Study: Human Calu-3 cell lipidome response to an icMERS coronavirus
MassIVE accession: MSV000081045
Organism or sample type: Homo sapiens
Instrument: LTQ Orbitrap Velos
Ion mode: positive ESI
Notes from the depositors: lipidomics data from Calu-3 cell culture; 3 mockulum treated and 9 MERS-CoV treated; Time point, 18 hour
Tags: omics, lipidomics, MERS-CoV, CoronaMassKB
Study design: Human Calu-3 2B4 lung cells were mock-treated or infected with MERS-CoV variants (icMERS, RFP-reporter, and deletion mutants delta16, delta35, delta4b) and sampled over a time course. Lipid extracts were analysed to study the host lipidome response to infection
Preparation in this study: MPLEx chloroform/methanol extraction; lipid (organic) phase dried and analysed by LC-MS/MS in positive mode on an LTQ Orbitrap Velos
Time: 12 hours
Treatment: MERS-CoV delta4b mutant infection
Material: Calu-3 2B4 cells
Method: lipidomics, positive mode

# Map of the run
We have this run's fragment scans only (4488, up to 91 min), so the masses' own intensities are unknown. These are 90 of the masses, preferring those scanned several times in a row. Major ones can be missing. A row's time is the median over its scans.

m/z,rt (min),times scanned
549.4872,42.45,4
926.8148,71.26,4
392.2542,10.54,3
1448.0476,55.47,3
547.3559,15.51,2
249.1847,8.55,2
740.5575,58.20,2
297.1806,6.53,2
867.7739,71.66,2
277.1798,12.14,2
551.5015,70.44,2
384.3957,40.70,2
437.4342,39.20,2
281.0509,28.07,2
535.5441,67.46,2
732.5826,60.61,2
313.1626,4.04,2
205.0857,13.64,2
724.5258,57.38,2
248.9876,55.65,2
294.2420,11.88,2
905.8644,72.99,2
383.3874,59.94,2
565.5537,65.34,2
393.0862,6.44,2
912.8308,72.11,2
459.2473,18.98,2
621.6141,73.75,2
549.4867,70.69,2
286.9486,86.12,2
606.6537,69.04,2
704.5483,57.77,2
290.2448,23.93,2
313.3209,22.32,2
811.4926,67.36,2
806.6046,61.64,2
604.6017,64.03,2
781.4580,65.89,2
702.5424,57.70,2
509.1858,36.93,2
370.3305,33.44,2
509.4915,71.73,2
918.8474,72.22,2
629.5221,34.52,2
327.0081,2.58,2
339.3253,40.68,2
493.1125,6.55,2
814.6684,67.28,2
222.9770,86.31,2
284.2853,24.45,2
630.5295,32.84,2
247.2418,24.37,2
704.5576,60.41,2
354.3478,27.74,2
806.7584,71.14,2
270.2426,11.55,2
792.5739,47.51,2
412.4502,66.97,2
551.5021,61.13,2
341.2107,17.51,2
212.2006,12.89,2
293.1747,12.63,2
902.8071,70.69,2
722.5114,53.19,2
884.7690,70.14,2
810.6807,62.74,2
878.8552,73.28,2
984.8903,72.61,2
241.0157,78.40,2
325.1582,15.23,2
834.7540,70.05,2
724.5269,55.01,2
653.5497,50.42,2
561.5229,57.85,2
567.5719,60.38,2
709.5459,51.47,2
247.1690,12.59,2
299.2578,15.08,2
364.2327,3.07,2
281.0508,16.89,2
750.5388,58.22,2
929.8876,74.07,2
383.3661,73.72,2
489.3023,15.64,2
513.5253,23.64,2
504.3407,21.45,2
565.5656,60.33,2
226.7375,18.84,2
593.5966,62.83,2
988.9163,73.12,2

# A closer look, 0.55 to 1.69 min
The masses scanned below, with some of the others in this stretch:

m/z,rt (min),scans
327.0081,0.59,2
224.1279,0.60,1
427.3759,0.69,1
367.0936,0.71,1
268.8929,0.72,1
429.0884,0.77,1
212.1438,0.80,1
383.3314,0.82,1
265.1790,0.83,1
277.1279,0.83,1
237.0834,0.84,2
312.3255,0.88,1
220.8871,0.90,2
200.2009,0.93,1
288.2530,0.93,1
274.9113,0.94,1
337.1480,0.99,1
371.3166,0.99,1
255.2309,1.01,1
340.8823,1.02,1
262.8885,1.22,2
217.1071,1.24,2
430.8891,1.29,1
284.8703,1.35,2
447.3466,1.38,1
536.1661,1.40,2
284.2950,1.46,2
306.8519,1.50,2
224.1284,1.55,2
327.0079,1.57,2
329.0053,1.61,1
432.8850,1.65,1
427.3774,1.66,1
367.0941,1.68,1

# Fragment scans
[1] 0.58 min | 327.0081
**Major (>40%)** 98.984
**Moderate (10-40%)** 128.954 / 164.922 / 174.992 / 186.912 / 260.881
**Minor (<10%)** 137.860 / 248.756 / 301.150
Ion formula probably C9H19Cl3O4P+. Estimated probability 0.57.
Candidates for C9H18Cl3O4P [M+H]+, with the chance of each:
  20% Tris(1-chloro-2-propyl)phosphate, CC(CCl)OP(=O)(OC(C)CCl)OC(C)CCl
  80% other

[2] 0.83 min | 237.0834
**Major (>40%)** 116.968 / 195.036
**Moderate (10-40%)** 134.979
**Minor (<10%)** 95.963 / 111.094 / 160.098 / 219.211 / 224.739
Likely inorganic or metal-containing ion. Estimated probability 0.93.

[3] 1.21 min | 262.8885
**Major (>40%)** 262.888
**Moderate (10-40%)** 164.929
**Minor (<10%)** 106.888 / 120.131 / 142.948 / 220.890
Likely inorganic or metal-containing ion. Estimated probability 0.80.

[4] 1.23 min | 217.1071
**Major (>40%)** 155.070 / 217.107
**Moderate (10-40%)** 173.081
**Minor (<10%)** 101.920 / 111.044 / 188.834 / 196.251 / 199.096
Ion C10H17O5+; neutral C10H16O5, RDBE 3; structure open.
Peak assignments:
  111.044 C6H7O2+ loss of C4H10O3
  155.070 C8H11O3+ loss of C2H6O2
  173.081 C8H13O4+ loss of C2H4O
  199.096 C10H15O4+ loss of H2O
  217.107 C10H17O5+ (precursor)

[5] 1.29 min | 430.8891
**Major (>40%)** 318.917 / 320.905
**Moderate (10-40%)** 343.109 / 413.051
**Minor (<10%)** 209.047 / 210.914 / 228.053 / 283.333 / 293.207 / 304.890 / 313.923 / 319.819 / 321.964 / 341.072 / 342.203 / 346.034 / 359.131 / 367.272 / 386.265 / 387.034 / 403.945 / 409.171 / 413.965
Likely inorganic or metal-containing ion. This scan alone may not settle the call. Estimated probability 0.61.

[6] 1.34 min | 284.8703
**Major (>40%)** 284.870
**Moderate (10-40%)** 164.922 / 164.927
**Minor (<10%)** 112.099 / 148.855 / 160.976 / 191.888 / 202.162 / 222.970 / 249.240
Likely inorganic or metal-containing ion. Estimated probability 0.80.

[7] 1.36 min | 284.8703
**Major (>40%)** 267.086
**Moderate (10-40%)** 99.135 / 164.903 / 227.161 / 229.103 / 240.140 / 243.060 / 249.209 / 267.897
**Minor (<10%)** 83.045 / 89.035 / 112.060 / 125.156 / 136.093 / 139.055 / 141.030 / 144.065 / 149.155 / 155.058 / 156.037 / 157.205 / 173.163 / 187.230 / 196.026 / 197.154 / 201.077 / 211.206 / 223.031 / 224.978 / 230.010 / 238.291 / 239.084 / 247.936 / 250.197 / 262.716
Likely inorganic or metal-containing ion. This scan alone may not settle the call. Estimated probability 0.78.

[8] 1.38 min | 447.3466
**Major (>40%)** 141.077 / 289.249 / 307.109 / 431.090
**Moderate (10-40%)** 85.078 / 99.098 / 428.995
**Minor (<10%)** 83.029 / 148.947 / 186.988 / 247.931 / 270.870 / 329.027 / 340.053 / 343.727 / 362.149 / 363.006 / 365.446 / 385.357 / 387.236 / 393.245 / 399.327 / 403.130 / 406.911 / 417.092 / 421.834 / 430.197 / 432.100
Ion formula probably C28H47O4+. Much of the strong signal is not assigned to this ion.

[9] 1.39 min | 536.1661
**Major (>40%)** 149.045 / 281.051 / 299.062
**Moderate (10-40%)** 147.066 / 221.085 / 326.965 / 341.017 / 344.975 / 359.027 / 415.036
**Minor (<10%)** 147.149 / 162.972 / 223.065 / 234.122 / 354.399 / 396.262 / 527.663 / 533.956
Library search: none. No confident formula. Small ions: 149.045 C5H9O5+, 147.149 C7H19N2O+.

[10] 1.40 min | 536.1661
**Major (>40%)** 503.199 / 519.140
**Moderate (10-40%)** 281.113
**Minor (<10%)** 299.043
Likely siloxane background ion. This scan alone may not settle the call. Estimated probability 0.93.

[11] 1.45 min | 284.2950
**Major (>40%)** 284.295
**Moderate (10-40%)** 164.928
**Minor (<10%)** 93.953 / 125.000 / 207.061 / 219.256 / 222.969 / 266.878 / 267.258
Ion formula probably C18H38NO+. This scan alone may not settle the call.

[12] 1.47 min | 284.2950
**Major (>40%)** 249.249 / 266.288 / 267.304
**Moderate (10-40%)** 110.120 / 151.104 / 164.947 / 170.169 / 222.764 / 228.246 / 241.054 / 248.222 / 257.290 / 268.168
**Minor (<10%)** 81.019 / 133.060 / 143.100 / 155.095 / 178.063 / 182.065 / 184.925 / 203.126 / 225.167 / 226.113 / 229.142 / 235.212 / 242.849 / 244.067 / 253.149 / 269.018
Ion formula probably C18H38NO+.

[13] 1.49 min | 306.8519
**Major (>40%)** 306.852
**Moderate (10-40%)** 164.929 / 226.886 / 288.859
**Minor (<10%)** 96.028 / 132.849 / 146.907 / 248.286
Likely inorganic or metal-containing ion. This scan alone may not settle the call. Estimated probability 0.78.

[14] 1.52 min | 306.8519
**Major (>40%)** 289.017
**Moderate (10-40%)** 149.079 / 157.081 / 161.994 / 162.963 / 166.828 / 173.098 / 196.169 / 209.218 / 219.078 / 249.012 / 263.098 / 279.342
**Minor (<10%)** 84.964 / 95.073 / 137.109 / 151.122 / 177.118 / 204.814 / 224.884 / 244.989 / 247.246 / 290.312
Likely inorganic or metal-containing ion. This scan alone may not settle the call. Estimated probability 0.78.

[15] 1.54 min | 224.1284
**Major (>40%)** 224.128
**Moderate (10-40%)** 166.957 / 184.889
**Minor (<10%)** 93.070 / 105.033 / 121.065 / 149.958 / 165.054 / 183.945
Ion formula probably C12H18NO3+. The call may need more than this one scan.

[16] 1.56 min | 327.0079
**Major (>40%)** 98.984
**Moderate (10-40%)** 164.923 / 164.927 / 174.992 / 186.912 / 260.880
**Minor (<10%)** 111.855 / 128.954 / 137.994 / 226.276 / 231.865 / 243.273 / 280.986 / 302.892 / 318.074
Ion formula probably C9H19Cl3O4P+. Estimated probability 0.57.
Candidates for C9H18Cl3O4P [M+H]+, with the chance of each:
  20% Tris(1-chloro-2-propyl)phosphate, CC(CCl)OP(=O)(OC(C)CCl)OC(C)CCl
  80% other
Peak assignments:
  164.927 CH4Cl2O3P+ loss of C8H15ClO

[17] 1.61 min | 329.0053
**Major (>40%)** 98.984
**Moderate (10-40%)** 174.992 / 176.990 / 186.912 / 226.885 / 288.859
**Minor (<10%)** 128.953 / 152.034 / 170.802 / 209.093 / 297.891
Likely inorganic or metal-containing ion. Estimated probability 0.80.

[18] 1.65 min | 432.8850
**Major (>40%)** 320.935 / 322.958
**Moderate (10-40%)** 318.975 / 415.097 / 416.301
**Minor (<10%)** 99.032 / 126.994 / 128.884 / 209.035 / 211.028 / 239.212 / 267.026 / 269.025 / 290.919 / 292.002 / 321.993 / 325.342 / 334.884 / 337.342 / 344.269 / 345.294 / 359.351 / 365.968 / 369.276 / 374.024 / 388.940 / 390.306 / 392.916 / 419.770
Likely inorganic or metal-containing ion. This scan alone may not settle the call. Estimated probability 0.78.

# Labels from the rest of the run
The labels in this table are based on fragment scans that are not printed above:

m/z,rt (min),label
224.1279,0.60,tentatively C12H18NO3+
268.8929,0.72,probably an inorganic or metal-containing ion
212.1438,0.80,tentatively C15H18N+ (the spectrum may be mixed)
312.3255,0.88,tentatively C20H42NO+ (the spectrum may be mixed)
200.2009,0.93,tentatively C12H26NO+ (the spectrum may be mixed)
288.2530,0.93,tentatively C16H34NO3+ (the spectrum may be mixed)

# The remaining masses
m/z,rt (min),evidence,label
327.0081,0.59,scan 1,tentatively C9H19Cl3O4P+
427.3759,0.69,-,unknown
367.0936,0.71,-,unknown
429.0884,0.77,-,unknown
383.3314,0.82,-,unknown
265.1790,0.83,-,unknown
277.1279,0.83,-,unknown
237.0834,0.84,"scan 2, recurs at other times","probably an inorganic or metal-containing ion (perhaps background, or a peak's tail)"
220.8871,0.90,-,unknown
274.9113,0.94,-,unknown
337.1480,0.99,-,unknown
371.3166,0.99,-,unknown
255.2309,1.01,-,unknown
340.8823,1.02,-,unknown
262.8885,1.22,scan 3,probably an inorganic or metal-containing ion
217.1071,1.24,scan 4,C10H17O5+
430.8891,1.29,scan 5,probably an inorganic or metal-containing ion
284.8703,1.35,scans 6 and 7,probably an inorganic or metal-containing ion
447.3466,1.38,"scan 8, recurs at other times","tentatively C28H47O4+ (the spectrum may be mixed) (perhaps background, or a peak's tail)"
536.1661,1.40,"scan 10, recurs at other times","probably a siloxane background ion (perhaps background, or a peak's tail)"
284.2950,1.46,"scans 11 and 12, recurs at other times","tentatively C18H38NO+ (perhaps background, or a peak's tail)"
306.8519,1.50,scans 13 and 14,probably an inorganic or metal-containing ion
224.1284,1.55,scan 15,tentatively C12H18NO3+
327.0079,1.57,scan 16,tentatively C9H19Cl3O4P+
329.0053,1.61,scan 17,probably an inorganic or metal-containing ion
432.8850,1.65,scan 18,probably an inorganic or metal-containing ion
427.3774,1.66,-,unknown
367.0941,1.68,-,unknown